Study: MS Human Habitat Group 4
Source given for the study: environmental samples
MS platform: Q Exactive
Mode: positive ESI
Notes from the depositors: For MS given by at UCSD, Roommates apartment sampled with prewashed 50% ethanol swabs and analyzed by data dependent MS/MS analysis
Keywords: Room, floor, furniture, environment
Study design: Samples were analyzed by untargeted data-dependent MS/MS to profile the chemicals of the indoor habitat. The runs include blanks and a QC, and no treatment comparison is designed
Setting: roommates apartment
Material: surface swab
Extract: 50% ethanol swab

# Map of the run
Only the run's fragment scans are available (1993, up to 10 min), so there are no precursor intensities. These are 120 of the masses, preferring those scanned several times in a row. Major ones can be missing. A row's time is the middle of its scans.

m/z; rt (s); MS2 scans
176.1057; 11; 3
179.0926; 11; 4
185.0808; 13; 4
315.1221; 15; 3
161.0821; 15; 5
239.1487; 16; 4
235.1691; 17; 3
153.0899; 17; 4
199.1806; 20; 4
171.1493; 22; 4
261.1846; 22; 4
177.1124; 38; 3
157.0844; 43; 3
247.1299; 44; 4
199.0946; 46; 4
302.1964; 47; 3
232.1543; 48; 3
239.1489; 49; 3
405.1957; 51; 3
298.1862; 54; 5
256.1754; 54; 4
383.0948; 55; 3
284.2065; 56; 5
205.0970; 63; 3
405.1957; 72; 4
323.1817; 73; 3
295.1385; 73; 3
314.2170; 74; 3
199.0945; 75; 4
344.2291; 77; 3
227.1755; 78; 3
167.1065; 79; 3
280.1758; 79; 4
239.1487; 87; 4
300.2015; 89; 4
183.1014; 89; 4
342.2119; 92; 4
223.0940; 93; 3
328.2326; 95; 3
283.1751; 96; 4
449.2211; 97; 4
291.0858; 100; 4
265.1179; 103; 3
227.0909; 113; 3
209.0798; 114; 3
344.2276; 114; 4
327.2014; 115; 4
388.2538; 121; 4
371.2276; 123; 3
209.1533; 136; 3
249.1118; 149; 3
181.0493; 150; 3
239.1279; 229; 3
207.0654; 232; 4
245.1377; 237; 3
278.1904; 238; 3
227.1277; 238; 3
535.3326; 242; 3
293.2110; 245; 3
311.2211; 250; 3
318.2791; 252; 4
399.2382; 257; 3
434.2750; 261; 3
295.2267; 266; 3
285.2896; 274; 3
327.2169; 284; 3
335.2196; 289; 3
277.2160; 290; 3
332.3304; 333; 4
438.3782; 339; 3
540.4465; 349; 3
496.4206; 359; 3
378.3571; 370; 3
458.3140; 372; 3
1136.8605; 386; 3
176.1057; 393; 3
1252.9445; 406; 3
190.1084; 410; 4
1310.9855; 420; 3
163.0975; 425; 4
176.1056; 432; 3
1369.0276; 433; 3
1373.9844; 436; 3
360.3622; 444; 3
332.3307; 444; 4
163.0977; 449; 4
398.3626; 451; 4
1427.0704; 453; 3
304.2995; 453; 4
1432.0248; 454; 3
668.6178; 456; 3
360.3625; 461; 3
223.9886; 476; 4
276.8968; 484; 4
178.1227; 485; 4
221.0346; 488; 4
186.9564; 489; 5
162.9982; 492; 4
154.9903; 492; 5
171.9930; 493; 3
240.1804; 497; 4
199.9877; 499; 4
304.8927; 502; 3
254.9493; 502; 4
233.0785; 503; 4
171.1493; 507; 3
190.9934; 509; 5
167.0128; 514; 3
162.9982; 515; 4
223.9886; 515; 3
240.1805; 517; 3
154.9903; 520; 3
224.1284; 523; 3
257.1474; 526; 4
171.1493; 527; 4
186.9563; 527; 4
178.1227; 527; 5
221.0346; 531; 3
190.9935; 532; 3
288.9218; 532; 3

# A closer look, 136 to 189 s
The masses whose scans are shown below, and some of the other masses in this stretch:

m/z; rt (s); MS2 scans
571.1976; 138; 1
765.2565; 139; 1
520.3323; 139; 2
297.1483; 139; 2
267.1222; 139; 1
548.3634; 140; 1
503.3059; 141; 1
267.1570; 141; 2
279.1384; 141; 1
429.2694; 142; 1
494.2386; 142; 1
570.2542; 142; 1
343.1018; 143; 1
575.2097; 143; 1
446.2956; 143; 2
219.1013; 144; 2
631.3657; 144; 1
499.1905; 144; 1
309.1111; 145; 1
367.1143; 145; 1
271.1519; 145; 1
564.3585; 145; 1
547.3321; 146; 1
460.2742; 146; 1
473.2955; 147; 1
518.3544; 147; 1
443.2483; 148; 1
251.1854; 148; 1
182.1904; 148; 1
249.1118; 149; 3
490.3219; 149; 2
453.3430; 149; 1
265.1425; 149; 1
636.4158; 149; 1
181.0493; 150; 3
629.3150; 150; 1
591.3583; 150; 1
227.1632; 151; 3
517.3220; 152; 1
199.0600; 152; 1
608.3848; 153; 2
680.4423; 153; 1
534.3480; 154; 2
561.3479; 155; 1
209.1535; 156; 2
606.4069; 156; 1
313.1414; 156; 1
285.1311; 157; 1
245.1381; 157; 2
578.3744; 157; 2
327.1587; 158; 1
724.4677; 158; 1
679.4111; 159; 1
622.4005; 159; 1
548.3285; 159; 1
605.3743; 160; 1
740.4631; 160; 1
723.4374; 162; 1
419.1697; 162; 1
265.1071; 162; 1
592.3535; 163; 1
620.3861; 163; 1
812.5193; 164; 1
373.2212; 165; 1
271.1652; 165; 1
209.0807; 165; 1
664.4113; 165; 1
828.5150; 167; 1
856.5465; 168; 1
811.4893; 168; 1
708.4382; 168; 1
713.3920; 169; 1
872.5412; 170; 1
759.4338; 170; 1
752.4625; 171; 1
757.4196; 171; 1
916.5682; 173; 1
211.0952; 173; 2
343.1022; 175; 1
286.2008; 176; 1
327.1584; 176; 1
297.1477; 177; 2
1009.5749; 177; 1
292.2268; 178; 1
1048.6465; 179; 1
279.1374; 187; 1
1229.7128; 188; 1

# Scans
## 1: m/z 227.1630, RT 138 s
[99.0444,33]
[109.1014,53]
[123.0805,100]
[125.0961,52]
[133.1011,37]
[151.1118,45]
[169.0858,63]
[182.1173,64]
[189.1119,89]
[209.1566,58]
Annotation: Ion C13H23O3+, likely [M+H]+ of C13H22O3; structure open.
Fragment ions:
  99.0444 = C5H7O2+ (C8H16O lost)
  109.1014 = C8H13+ (C5H10O3 lost)
  123.0805 = C8H11O+ (C5H12O2 lost)
  125.0961 = C8H13O+ (C5H10O2 lost)
  151.1118 = C10H15O+ (C3H8O2 lost)
  169.0858 = C9H13O3+ (C4H10 lost)

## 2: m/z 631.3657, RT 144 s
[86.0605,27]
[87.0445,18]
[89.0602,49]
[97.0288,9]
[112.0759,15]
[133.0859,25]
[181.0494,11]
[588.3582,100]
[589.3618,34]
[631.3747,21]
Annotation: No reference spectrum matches. No formula scored well. By mass alone: 112.0759 C6H10NO+, 97.0288 C5H5O2+, 89.0602 C4H9O2+, 87.0445 C4H7O2+, 86.0605 C4H8NO+. Possible markers: 89.0602 (polyethylene glycol unit).

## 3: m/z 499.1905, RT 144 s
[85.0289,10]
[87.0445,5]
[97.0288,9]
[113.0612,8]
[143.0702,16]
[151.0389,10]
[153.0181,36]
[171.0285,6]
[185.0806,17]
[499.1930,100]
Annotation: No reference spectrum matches. Ranked ion formulas (unconfirmed): C22H31N2O11+ 0.19. By mass alone: 97.0288 C5H5O2+, 87.0445 C4H7O2+, 85.0289 C4H5O2+.

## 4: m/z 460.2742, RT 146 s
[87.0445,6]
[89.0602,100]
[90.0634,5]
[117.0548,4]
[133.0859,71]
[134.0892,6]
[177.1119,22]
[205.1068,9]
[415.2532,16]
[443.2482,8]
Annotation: Ion C19H42NO11+, likely [M+NH4]+ of C19H38O11; structure open.
Fragment ions:
  87.0445 = C4H7O2+
  89.0602 = C4H9O2+
  117.0548 = C5H9O3+
  205.1068 = C9H17O5+
  415.2532 = C18H39O10+ (CH3NO lost)
  443.2482 = C19H39O11+ (NH3 lost)
Chance of each structure for C19H38O11 [M+NH4]+:
  O=COCCOCCOCCOCCOCCOCCOCCOCCOCCO (in silico) (0.18)
  O=C(O)CCOCCOCCOCCOCCOCCOCCOCCOCCO (0.12)
  something else (0.70)

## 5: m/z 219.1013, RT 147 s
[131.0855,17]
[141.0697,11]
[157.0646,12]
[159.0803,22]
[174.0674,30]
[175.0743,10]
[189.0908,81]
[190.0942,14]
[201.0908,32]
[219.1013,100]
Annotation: Ion formula C13H15O3+; adduct and structure open.
Fragment ions:
  131.0855 = C10H11+ (C3H4O3 lost)
  141.0697 = C11H9+ (C2H6O3 lost)
  157.0646 = C11H9O+ (C2H6O2 lost)
  159.0803 = C11H11O+ (C2H4O2 lost)
  174.0674 = C11H10O2+•
  189.0908 = C12H13O2+ (CH2O lost)
  201.0908 = C13H13O2+ (H2O lost)
  219.1013 = C13H15O3+ precursor

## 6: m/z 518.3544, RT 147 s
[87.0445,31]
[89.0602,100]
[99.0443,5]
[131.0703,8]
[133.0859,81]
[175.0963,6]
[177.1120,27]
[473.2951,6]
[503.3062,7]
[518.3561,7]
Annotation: Ion C23H52NO11+, likely [M+NH4]+ of C23H48O11; structure open.
Fragment ions:
  87.0445 = C4H7O2+
  89.0602 = C4H9O2+
  99.0443 = C5H7O2+
  131.0703 = C6H11O3+
  175.0963 = C8H15O4+
  473.2951 = C21H45O11+ (C2H7N lost)
  518.3561 = C23H52NO11+ precursor

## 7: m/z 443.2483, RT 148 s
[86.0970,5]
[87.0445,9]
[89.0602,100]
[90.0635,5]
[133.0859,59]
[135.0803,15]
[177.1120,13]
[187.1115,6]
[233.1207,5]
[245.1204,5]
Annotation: Elutes with scan 4, and together they fit one molecule, C19H38O11, as [M+NH4]+ there and [M+H]+ here. So this ion is probably C19H39O11+.
Fragment ions:
  87.0445 = C4H7O2+
  89.0602 = C4H9O2+
  135.0803 = C9H11O+
  187.1115 = C13H15O+
Chance of each structure for C19H38O11 [M+H]+:
  O=C(O)CCOCCOCCOCCOCCOCCOCCOCCOCCO (0.18)
  COC(=O)COCCOCCOCCOCCOCCOCCOCCOCCO (0.06)
  something else (0.76)

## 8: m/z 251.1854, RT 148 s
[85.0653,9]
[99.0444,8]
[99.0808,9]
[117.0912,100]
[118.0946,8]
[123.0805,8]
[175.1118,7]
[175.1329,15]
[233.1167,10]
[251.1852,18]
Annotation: Ion C12H27O5+, likely [M+H]+ of C12H26O5; structure open. Class: Organooxygen compounds.
Fragment ions:
  85.0653 = C5H9O+
  99.0444 = C5H7O2+
  99.0808 = C6H11O+
  117.0912 = C6H13O2+ (C6H14O3 lost)
  123.0805 = C8H11O+
  175.1329 = C9H19O3+ (C3H8O2 lost)
  251.1852 = C12H27O5+ precursor

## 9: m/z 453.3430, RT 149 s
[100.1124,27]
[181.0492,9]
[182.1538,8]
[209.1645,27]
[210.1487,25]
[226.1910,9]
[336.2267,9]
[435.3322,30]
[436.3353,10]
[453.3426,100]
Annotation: Ion formula C24H45N4O4+; adduct and structure open.
Fragment ions:
  100.1124 = C6H14N+
  181.0492 = C9H9O4+
  182.1538 = C11H20NO+
  209.1645 = C12H21N2O+
  210.1487 = C12H20NO2+
  226.1910 = C12H24N3O+
  336.2267 = C18H30N3O3+ (C6H15NO lost)
  435.3322 = C24H43N4O3+ (H2O lost)
  453.3426 = C24H45N4O4+ precursor

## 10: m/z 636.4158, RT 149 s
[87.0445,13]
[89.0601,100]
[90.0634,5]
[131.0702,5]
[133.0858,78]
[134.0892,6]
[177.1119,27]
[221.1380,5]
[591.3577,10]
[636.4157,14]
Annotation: Ion C28H62NO14+, likely [M+NH4]+ of C28H58O14; structure open. Class: Organooxygen compounds.
Fragment ions:
  87.0445 = C4H7O2+
  89.0601 = C4H9O2+
  131.0702 = C6H11O3+
  221.1380 = C10H21O5+
  591.3577 = C26H55O14+ (C2H7N lost)
  636.4157 = C28H62NO14+ precursor
Chance of each structure for C28H58O14 [M+NH4]+:
  CCOCCOCCOCCOCCOCCOCCOCCOCCOCCOCCOCCOCCOCCO (0.19)
  OCCOCCOCCOCCOCCOCCOCCCCOCCOCCOCCOCCOCCOCCO (in silico) (0.13)
  something else (0.68)

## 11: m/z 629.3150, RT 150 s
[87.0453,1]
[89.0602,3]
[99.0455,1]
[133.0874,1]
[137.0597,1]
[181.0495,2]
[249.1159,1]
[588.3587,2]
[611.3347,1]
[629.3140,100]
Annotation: Likely HO-PEG13-OH, OCCOCCOCCOCCOCCOCCOCCOCCOCCOCCOCCOCCOCCO (C26H54O14, [M+K]+). Another ion of the same compound would help confirm this.
Fragment ions:
  89.0602 = C4H9O2+ from *CCOCCO
  137.0597 = C8H9O2+
  181.0495 = C9H9O4+
  629.3140 = C26H54KO14+ precursor

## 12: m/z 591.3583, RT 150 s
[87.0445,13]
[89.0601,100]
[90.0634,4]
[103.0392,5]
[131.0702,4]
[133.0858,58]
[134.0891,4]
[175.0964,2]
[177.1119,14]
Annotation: Comes out with scan 11, and together they fit one molecule, C26H54O14, as [M+K]+ there and [M+H]+ here. Neutral formula C26H54O14 ([M+H]+); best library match HO-PEG13-OH, SMILES OCCOCCOCCOCCOCCOCCOCCOCCOCCOCCOCCOCCOCCO.
Fragment ions:
  87.0445 = C4H7O2+
  89.0601 = C4H9O2+ from *CCOCCO
  131.0702 = C6H11O3+
  175.0964 = C8H15O4+

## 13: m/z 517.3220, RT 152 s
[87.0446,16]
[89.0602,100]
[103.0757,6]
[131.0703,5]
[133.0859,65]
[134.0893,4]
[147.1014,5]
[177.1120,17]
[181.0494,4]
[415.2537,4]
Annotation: Ion C23H49O12+, likely [M+H]+ of C23H48O12; structure open.
Fragment ions:
  87.0446 = C4H7O2+
  89.0602 = C4H9O2+
  103.0757 = C5H11O2+
  131.0703 = C6H11O3+
  147.1014 = C7H15O3+
  181.0494 = C9H9O4+
  415.2537 = C18H39O10+ (C5H10O2 lost)
Chance of each structure for C23H48O12 [M+H]+:
  COCCOCCOCCOCCOCCOCCOCCOCCOCCOCCOCCO (0.13)
  OCCOCCOCCOCCOCCOCCCOCCOCCOCCOCCOCCO (in silico) (0.05)
  CC(O)COCCOCCOCCOCCOCCOCCOCCOCCOCCOCCO (0.04)
  something else (0.78)

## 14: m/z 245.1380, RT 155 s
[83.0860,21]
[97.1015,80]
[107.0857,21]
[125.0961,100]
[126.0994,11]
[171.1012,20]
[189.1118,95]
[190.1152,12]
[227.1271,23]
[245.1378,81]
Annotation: Ion formula C12H21O5+; adduct and structure open.
Fragment ions:
  83.0860 = C6H11+ (C6H10O5 lost)
  97.1015 = C7H13+ (C5H8O5 lost)
  107.0857 = C8H11+ (C4H10O5 lost)
  125.0961 = C8H13O+ (C4H8O4 lost)
  171.1012 = C9H15O3+ (C3H6O2 lost)
  189.1118 = C9H17O4+ (C3H4O lost)
  227.1271 = C12H19O4+ (H2O lost)
  245.1378 = C12H21O5+ precursor

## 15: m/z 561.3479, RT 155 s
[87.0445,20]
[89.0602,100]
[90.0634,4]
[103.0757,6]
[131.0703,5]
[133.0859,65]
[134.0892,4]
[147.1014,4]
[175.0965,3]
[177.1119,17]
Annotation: Ion formula C25H53O13+; adduct and structure open.
Fragment ions:
  87.0445 = C4H7O2+
  89.0602 = C4H9O2+
  103.0757 = C5H11O2+
  131.0703 = C6H11O3+

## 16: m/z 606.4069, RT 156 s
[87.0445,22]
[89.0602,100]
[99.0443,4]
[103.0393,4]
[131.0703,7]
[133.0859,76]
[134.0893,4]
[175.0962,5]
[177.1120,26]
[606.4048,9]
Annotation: Ion C27H60NO13+, likely [M+NH4]+ of C27H56O13; structure open.
Fragment ions:
  87.0445 = C4H7O2+
  89.0602 = C4H9O2+
  99.0443 = C5H7O2+
  103.0393 = C4H7O3+
  131.0703 = C6H11O3+
  175.0962 = C8H15O4+
  606.4048 = C27H60NO13+ precursor

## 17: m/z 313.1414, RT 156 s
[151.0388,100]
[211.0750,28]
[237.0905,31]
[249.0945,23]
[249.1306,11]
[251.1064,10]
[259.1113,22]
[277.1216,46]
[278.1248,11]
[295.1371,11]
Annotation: Ion formula C19H21O4+; adduct and structure open.
Fragment ions:
  151.0388 = C8H7O3+ (C11H14O lost)
  211.0750 = C14H11O2+ (C5H10O2 lost)
  237.0905 = C16H13O2+ (C3H8O2 lost)
  251.1064 = C17H15O2+ (C2H6O2 lost)
  259.1113 = C19H15O+ (3 H2O lost)
  277.1216 = C19H17O2+ (2 H2O lost)

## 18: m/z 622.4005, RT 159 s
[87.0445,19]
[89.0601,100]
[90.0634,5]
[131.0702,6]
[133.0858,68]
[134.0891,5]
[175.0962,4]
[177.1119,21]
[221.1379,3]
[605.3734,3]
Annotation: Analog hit: dodecaethylene glycol | OCCOCCOCCOCCOCCOCCOCCOCCOCCOCCOCCOCCO | [M+NH4]+ | delta +58.0419 | +C3H6O. So [M+NH4]+ of C27H56O14. The link is tentative.
Fragment ions:
  87.0445 = C4H7O2+
  89.0601 = C4H9O2+
  131.0702 = C6H11O3+
  175.0962 = C8H15O4+
  221.1379 = C10H21O5+
  605.3734 = C27H57O14+ (NH3 lost)

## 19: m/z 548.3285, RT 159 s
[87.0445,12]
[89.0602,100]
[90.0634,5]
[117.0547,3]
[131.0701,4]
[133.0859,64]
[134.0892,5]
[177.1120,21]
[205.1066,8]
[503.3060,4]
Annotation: Ion C23H50NO13+, likely [M+NH4]+ of C23H46O13; structure open. Class: Carboxylic acids and derivatives.
Fragment ions:
  87.0445 = C4H7O2+
  89.0602 = C4H9O2+
  205.1066 = C9H17O5+
  503.3060 = C22H47O12+ (CH3NO lost)
Chance of each structure for C23H46O13 [M+NH4]+:
  O=C(O)CCOCCOCCOCCOCCOCCOCCOCCOCCOCCOCCO (0.20)
  COC(=O)COCCOCCOCCOCCOCCOCCOCCOCCOCCOCCO (0.12)
  O=COCCOCCOCCOCCOCCOCCOCCOCCOCCOCCOCCO (in silico) (0.11)
  something else (0.57)

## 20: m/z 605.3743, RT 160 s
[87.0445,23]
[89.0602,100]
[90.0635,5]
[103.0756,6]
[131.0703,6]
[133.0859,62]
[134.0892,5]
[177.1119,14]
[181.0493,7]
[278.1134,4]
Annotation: Appears at about the same time as scan 18, and the two masses fit one molecule, C27H56O14, as [M+NH4]+ there and [M+H]+ here. [M+H]+ of C27H56O14; best candidate, uncertain: COCCOCCOCCOCCOCCOCCOCCOCCOCCOCCOCCOCCOCCO. Class: Organooxygen compounds.
Fragment ions:
  87.0445 = C4H7O2+
  89.0602 = C4H9O2+
  103.0756 = C5H11O2+
  131.0703 = C6H11O3+
  181.0493 = C9H9O4+
Chance of each structure for C27H56O14 [M+H]+:
  COCCOCCOCCOCCOCCOCCOCCOCCOCCOCCOCCOCCOCCO (0.58)
  something else (0.42)

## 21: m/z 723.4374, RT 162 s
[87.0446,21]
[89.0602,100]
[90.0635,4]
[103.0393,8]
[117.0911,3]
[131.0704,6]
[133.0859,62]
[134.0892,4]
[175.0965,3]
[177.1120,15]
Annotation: Best structure, with high confidence: HO-PEG16-OH, OCCOCCOCCOCCOCCOCCOCCOCCOCCOCCOCCOCCOCCOCCOCCOCCO (C32H66O17, [M+H]+).
Fragment ions:
  87.0446 = C4H7O2+
  89.0602 = C4H9O2+ from *CCOCCO
  103.0393 = C4H7O3+
  131.0704 = C6H11O3+
Chance of each structure for C32H66O17 [M+H]+:
  HO-PEG16-OH, OCCOCCOCCOCCOCCOCCOCCOCCOCCOCCOCCOCCOCCOCCOCCOCCO (0.95)
  something else (0.05)

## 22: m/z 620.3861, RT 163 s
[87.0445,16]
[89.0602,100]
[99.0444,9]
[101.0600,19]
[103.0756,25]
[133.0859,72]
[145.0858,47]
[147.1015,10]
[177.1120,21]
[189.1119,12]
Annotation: Ion C27H58NO14+, likely [M+NH4]+ of C27H54O14; structure open.
Fragment ions:
  87.0445 = C4H7O2+
  89.0602 = C4H9O2+
  99.0444 = C5H7O2+
  101.0600 = C5H9O2+
  103.0756 = C5H11O2+
  145.0858 = C7H13O3+
  147.1015 = C7H15O3+
  189.1119 = C9H17O4+
Chance of each structure for C27H54O14 [M+NH4]+:
  CCOC(=O)CCOCCOCCOCCOCCOCCOCCOCCOCCOCCOCCOCCO (0.30)
  OCCOCCOCCOCCOCCOCCOCCOCCOCCOCCOCCOCCOCC1CO1 (0.13)
  COCCOCCOCCOCCOCCOCCOCCOCCOCCOCCOCCOCCC(=O)OC (0.07)
  something else (0.50)

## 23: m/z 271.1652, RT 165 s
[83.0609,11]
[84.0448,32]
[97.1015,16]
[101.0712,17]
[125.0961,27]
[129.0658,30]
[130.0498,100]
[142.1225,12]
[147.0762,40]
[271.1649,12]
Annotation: Ion C13H23N2O4+, likely [M+H]+ of C13H22N2O4; structure open.
Fragment ions:
  83.0609 = C4H7N2+ (C9H16O4 lost)
  84.0448 = C4H6NO+ (C9H17NO3 lost)
  97.1015 = C7H13+ (C6H10N2O4 lost)
  101.0712 = C4H9N2O+ (C9H14O3 lost)
  125.0961 = C8H13O+ (C5H10N2O3 lost)
  129.0658 = C5H9N2O2+ (C8H14O2 lost)
  130.0498 = C5H8NO3+ (C8H15NO lost)
  142.1225 = C8H16NO+ (C5H7NO3 lost)
  147.0762 = C5H11N2O3+ (C8H12O lost)
  271.1649 = C13H23N2O4+ precursor

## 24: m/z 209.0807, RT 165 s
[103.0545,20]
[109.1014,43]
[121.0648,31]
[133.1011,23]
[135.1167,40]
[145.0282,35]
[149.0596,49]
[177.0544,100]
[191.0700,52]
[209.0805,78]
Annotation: Ion formula C11H13O4+; adduct and structure open.
Fragment ions:
  103.0545 = C8H7+ (C3H6O4 lost)
  109.1014 = C8H13+ (C3O4 lost)
  121.0648 = C8H9O+ (C3H4O3 lost)
  145.0282 = C9H5O2+
  149.0596 = C9H9O2+ (C2H4O2 lost)
  177.0544 = C10H9O3+ (CH4O lost)
  191.0700 = C11H11O3+ (H2O lost)
  209.0805 = C11H13O4+ precursor

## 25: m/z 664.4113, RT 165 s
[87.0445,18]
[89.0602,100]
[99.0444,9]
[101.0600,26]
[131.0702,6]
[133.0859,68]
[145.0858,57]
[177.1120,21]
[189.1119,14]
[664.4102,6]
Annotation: Ion C29H62NO15+, likely [M+NH4]+ of C29H58O15; structure open.
Fragment ions:
  87.0445 = C4H7O2+
  89.0602 = C4H9O2+
  99.0444 = C5H7O2+
  101.0600 = C5H9O2+
  131.0702 = C6H11O3+
  145.0858 = C7H13O3+
  189.1119 = C9H17O4+
  664.4102 = C29H62NO15+ precursor
Chance of each structure for C29H58O15 [M+NH4]+:
  CCOC(=O)CCOCCOCCOCCOCCOCCOCCOCCOCCOCCOCCOCCOCCO (0.48)
  OCCOCCOCCOCCOCCOCCOCCOCCOCCOCCOCCOCCOCCOCC1CO1 (0.06)
  CC1(C)OCC(COCOCCOCCOCCOCCOCCOCCOCCOCCOCCOCCOCCO)O1 (0.04)
  something else (0.42)

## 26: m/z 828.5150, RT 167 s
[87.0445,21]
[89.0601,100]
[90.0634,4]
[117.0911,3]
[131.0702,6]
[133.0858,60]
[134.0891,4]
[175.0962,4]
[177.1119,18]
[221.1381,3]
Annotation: Likely OCCOCCOCCOCCOCCOCCOCCOCCOCCOCCOCCOCCOCCOCCOCCOCCOCCOCCO (C36H74O19, [M+NH4]+).
Fragment ions:
  87.0445 = C4H7O2+
  89.0601 = C4H9O2+ from *CCOCCO
  131.0702 = C6H11O3+
  175.0962 = C8H15O4+
Chance of each structure for C36H74O19 [M+NH4]+:
  OCCOCCOCCOCCOCCOCCOCCOCCOCCOCCOCCOCCOCCOCCOCCOCCOCCOCCO (0.70)
  something else (0.30)

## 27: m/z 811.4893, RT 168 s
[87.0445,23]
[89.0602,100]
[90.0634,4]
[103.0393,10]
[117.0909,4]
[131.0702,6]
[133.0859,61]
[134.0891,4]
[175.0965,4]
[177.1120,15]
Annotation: Appears at about the same time as scan 26, and the two masses fit one molecule, C36H74O19, as [M+NH4]+ there and [M+H]+ here. That would make the ion C36H75O19+.
Fragment ions:
  87.0445 = C4H7O2+
  89.0602 = C4H9O2+
  103.0393 = C4H7O3+
  131.0702 = C6H11O3+

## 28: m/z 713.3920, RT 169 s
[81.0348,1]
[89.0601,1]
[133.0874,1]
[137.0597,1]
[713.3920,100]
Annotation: Ion C31H62NaO16+, likely [M+Na]+ of C31H62O16; structure open. Another ion of the same compound would help confirm this.
Fragment ions:
  89.0601 = C4H9O2+
  137.0597 = C8H9O2+
  713.3920 = C31H62NaO16+ precursor

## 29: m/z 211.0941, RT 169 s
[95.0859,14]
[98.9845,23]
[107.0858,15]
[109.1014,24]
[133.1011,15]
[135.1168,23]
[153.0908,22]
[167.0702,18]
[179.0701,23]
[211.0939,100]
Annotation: Ion C9H16NaO4+, likely [M+Na]+ of C9H16O4; structure open. Another ion of the same compound would help confirm this.
Fragment ions:
  95.0859 = C7H11+ (C2H5NaO4 lost)
  107.0858 = C8H11+
  109.1014 = C8H13+ (CH3NaO4 lost)
  153.0908 = C9H13O2+
  211.0939 = C9H16NaO4+ precursor

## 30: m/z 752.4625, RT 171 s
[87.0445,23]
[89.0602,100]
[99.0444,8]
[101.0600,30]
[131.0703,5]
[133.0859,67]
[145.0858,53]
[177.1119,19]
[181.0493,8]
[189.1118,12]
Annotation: Ion C33H70NO17+, likely [M+NH4]+ of C33H66O17; structure open.
Fragment ions:
  87.0445 = C4H7O2+
  89.0602 = C4H9O2+
  99.0444 = C5H7O2+
  101.0600 = C5H9O2+
  131.0703 = C6H11O3+
  145.0858 = C7H13O3+
  181.0493 = C9H9O4+
  189.1118 = C9H17O4+
Chance of each structure for C33H66O17 [M+NH4]+:
  OCCOCCOCCOCCOCCOCCOCCOCCOCCOCCOCCOCCOCCOCCOCCOCC1CO1 (0.09)
  CCOC(=O)CCOCCOCCOCCOCCOCCOCCOCCOCCOCCOCCOCCOCCOCCOCCO (in silico) (0.05)
  something else (0.86)

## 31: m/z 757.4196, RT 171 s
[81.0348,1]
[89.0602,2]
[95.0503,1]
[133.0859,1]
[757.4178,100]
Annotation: Elutes with scan 30, and the two masses fit one molecule, C33H66O17, as [M+NH4]+ there and [M+Na]+ here. That would make the ion C33H66NaO17+.
Fragment ions:
  89.0602 = C4H9O2+
  757.4178 = C33H66NaO17+ precursor

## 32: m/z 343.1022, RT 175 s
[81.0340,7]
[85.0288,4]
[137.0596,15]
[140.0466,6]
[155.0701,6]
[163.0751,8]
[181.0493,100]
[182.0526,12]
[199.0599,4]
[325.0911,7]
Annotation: Ion formula C15H19O9+; adduct and structure open.
Fragment ions:
  81.0340 = C5H5O+
  137.0596 = C8H9O2+
  155.0701 = C8H11O3+ (C7H8O6 lost)
  163.0751 = C10H11O2+ (C5H8O7 lost)
  181.0493 = C9H9O4+ (C6H10O5 lost)
  199.0599 = C9H11O5+ (C6H8O4 lost)
  325.0911 = C15H17O8+ (H2O lost)

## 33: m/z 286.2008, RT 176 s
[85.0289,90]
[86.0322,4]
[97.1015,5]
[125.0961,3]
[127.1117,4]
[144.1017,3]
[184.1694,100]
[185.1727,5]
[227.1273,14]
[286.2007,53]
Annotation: Level 3: CAR 8:1 | C15H27NO4 | [M+H]+. The chain is known only by its carbons and double bonds.
Fragment ions:
  85.0289 = C4H5O2+
  97.1015 = C7H13+ (C8H15NO4 lost)
  127.1117 = C8H15O+ (C7H13NO3 lost)
  184.1694 = C11H22NO+ (C4H6O3 lost)
  227.1273 = C12H19O4+ (C3H9N lost)
  286.2007 = C15H28NO4+ precursor

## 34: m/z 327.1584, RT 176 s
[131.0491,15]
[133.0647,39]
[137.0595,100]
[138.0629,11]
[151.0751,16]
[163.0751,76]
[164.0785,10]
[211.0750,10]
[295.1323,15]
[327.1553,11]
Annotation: Ion formula C20H23O4+; adduct and structure open.
Fragment ions:
  131.0491 = C9H7O+ (C11H16O3 lost)
  133.0647 = C9H9O+ (C11H14O3 lost)
  137.0595 = C8H9O2+ (C12H14O2 lost)
  151.0751 = C9H11O2+ (C11H12O2 lost)
  163.0751 = C10H11O2+ (C10H12O2 lost)
  211.0750 = C14H11O2+ (C6H12O2 lost)
  295.1323 = C19H19O3+ (CH4O lost)

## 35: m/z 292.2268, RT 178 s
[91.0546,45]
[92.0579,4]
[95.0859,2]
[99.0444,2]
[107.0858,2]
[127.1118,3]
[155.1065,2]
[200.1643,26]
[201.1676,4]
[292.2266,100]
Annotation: Ion C18H30NO2+, likely [M]+ of C18H30NO2; structure open. Class: Benzene and substituted derivatives.
Fragment ions:
  91.0546 = C7H7+
  99.0444 = C5H7O2+ (C13H23N lost)
  127.1118 = C8H15O+ (C10H15NO lost)
  155.1065 = C9H15O2+ (C9H15N lost)
  200.1643 = C11H22NO2+ (C7H8 lost)
  292.2266 = C18H30NO2+ precursor
Chance of each structure for C18H30NO2 [M]+:
  C[N+](C)(CCCCCCCCC(=O)O)Cc1ccccc1 (in silico) (0.21)
  something else (0.79)

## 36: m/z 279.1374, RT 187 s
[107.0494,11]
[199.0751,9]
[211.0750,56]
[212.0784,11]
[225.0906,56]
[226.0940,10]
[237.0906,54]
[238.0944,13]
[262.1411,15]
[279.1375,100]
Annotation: Ion formula C19H19O2+; adduct and structure open.
Fragment ions:
  107.0494 = C7H7O+ (C12H12O lost)
  199.0751 = C13H11O2+ (C6H8 lost)
  211.0750 = C14H11O2+ (C5H8 lost)
  225.0906 = C15H13O2+ (C4H6 lost)
  237.0906 = C16H13O2+ (C3H6 lost)
  279.1375 = C19H19O2+ precursor

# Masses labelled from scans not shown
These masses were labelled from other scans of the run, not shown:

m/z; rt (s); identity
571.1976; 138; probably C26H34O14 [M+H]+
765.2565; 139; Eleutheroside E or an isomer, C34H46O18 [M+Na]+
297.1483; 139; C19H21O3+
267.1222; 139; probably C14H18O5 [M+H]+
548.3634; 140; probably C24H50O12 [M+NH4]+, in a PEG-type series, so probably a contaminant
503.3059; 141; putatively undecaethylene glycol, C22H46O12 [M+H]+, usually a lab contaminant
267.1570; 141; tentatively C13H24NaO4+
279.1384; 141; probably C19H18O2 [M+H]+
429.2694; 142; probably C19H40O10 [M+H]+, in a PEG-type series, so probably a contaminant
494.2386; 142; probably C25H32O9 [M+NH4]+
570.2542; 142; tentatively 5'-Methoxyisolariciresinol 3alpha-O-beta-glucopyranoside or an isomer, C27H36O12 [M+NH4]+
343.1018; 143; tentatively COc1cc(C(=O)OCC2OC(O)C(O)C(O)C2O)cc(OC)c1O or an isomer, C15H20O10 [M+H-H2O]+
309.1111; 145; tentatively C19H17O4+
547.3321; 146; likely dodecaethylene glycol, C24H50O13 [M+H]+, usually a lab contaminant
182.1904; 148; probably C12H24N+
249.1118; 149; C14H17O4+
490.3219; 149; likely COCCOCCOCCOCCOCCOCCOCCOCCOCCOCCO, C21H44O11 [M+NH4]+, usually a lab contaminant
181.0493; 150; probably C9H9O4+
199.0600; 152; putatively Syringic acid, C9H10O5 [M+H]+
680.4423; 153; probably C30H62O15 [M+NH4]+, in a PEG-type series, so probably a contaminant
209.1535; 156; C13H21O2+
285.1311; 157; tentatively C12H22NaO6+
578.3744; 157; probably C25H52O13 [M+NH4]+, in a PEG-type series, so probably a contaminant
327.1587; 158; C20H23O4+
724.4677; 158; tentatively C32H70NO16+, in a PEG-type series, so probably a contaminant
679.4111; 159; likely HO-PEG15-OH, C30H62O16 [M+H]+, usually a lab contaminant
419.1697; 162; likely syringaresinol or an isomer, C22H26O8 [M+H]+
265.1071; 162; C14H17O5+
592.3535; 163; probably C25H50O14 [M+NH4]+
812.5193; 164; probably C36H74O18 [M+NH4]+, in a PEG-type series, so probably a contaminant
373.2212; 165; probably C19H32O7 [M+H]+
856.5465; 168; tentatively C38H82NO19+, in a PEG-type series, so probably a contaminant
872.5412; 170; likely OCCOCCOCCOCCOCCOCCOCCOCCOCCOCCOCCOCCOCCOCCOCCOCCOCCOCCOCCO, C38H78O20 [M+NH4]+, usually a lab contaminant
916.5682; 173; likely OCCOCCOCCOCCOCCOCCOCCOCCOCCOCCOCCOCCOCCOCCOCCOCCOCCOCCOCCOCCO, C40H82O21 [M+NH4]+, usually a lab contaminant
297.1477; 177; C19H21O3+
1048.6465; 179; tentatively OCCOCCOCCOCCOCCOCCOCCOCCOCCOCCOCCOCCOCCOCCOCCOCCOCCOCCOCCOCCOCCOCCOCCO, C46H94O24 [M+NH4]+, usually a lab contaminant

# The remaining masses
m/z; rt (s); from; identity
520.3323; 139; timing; probably [M+NH4]+ of the molecule that gives 503.3059 (putatively undecaethylene glycol), usually a lab contaminant
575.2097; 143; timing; probably [M+Na]+ of the molecule that gives 570.2542 (C27H36O12)
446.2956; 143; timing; probably [M+NH4]+ of the molecule that gives 429.2694 (C19H40O10), in a PEG-type series, so probably a contaminant
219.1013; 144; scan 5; C13H15O3+
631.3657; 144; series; probably an ethoxylated polymer, one of a series with steps of C2H4O
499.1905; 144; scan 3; unassigned
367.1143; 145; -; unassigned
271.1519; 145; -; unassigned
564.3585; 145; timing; probably [M+NH4]+ of the molecule that gives 547.3321 (likely dodecaethylene glycol), usually a lab contaminant
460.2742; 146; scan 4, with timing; probably [M+NH4]+ of the molecule that gives 443.2483 (C19H38O11)
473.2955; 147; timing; probably [M+H]+ of the molecule that gives 490.3219 (likely COCCOCCOCCOCCOCCOCCOCCOCCOCCOCCO), usually a lab contaminant
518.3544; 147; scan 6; probably C23H48O11 [M+NH4]+
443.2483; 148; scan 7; probably C19H38O11 [M+H]+
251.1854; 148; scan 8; probably C12H26O5 [M+H]+
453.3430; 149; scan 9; C24H45N4O4+
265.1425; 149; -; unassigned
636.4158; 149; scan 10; probably C28H58O14 [M+NH4]+, in a PEG-type series, so probably a contaminant
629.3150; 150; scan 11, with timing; probably [M+K]+ of the molecule that gives 591.3583 (putatively HO-PEG13-OH), usually a lab contaminant
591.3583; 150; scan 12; putatively HO-PEG13-OH, C26H54O14 [M+H]+, usually a lab contaminant
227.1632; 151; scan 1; probably C13H22O3 [M+H]+
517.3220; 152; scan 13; probably C23H48O12 [M+H]+, in a PEG-type series, so probably a contaminant
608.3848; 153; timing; probably [M+NH4]+ of the molecule that gives 591.3583 (putatively HO-PEG13-OH), usually a lab contaminant
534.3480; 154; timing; probably [M+NH4]+ of the molecule that gives 517.3220 (C23H48O12), in a PEG-type series, so probably a contaminant
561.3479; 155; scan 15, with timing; probably [M+H]+ of the molecule that gives 578.3744 (C25H52O13), in a PEG-type series, so probably a contaminant
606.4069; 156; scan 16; probably C27H56O13 [M+NH4]+
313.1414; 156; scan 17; C19H21O4+
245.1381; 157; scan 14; C12H21O5+
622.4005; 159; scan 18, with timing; probably [M+NH4]+ of the molecule that gives 605.3743 (tentatively COCCOCCOCCOCCOCCOCCOCCOCCOCCOCCOCCOCCOCCO), usually a lab contaminant
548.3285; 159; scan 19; probably C23H46O13 [M+NH4]+
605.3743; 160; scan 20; tentatively COCCOCCOCCOCCOCCOCCOCCOCCOCCOCCOCCOCCOCCO, C27H56O14 [M+H]+, usually a lab contaminant
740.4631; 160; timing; probably [M+NH4]+ of the molecule that gives 723.4374 (HO-PEG16-OH), usually a lab contaminant
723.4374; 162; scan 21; HO-PEG16-OH, C32H66O17 [M+H]+, usually a lab contaminant
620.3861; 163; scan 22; probably C27H54O14 [M+NH4]+
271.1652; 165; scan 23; probably C13H22N2O4 [M+H]+
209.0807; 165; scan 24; C11H13O4+
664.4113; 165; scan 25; probably C29H58O15 [M+NH4]+
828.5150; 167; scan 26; likely OCCOCCOCCOCCOCCOCCOCCOCCOCCOCCOCCOCCOCCOCCOCCOCCOCCOCCO, C36H74O19 [M+NH4]+, usually a lab contaminant
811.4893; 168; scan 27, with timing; probably [M+H]+ of the molecule that gives 828.5150 (C36H74O19), usually a lab contaminant
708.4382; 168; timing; probably [M+NH4]+ of the molecule that gives 713.3920 (C31H62O16)
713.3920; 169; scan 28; probably C31H62O16 [M+Na]+
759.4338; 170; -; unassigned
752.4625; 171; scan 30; probably C33H66O17 [M+NH4]+
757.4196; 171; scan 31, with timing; probably [M+Na]+ of the molecule that gives 752.4625 (C33H66O17)
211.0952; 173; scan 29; probably C9H16O4 [M+Na]+
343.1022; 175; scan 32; C15H19O9+
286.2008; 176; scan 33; CAR 8:1, C15H27NO4 [M+H]+
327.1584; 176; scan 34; C20H23O4+
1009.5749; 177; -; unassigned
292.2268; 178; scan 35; probably C18H30NO2 [M]+
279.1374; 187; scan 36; C19H19O2+
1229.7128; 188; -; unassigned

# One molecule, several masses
- At 141 s, 2 masses probably come from one molecule, putatively undecaethylene glycol (C22H46O12), usually a lab contaminant: 503.3059 [M+H]+ and 520.3323 [M+NH4]+.
- At 142 s, 2 masses probably come from one molecule, C19H40O10, in a PEG-type series, so probably a contaminant: 429.2694 [M+H]+ and 446.2956 [M+NH4]+.
- At 142 s, 2 masses probably come from one molecule, tentatively 5'-Methoxyisolariciresinol 3alpha-O-beta-glucopyranoside or an isomer (C27H36O12): 570.2542 [M+NH4]+ and 575.2097 [M+Na]+.
- At 146 s, 2 masses probably come from one molecule, likely dodecaethylene glycol (C24H50O13), usually a lab contaminant: 547.3321 [M+H]+ and 564.3585 [M+NH4]+.
- At 148 s, 2 masses probably come from one molecule, C19H38O11: 443.2483 [M+H]+ and 460.2742 [M+NH4]+.
- At 149 s, 2 masses probably come from one molecule, likely COCCOCCOCCOCCOCCOCCOCCOCCOCCOCCO (C21H44O11), usually a lab contaminant: 490.3219 [M+NH4]+ and 473.2955 [M+H]+.
- At 150 s, 3 masses probably come from one molecule, putatively HO-PEG13-OH (C26H54O14), usually a lab contaminant: 591.3583 [M+H]+, 608.3848 [M+NH4]+ and 629.3150 [M+K]+.
- At 152 s, 2 masses probably come from one molecule, C23H48O12, in a PEG-type series, so probably a contaminant: 517.3220 [M+H]+ and 534.3480 [M+NH4]+.
- At 157 s, 2 masses probably come from one molecule, C25H52O13, in a PEG-type series, so probably a contaminant: 578.3744 [M+NH4]+ and 561.3479 [M+H]+.
- At 160 s, 2 masses probably come from one molecule, tentatively COCCOCCOCCOCCOCCOCCOCCOCCOCCOCCOCCOCCOCCO (C27H56O14), usually a lab contaminant: 605.3743 [M+H]+ and 622.4005 [M+NH4]+.
- At 162 s, 2 masses probably come from one molecule, HO-PEG16-OH (C32H66O17), usually a lab contaminant: 723.4374 [M+H]+ and 740.4631 [M+NH4]+.
- At 167 s, 2 masses probably come from one molecule, likely OCCOCCOCCOCCOCCOCCOCCOCCOCCOCCOCCOCCOCCOCCOCCOCCOCCOCCO (C36H74O19), usually a lab contaminant: 828.5150 [M+NH4]+ and 811.4893 [M+H]+.
- At 169 s, 2 masses probably come from one molecule, C31H62O16: 713.3920 [M+Na]+ and 708.4382 [M+NH4]+.
- At 171 s, 2 masses probably come from one molecule, C33H66O17: 752.4625 [M+NH4]+ and 757.4196 [M+Na]+.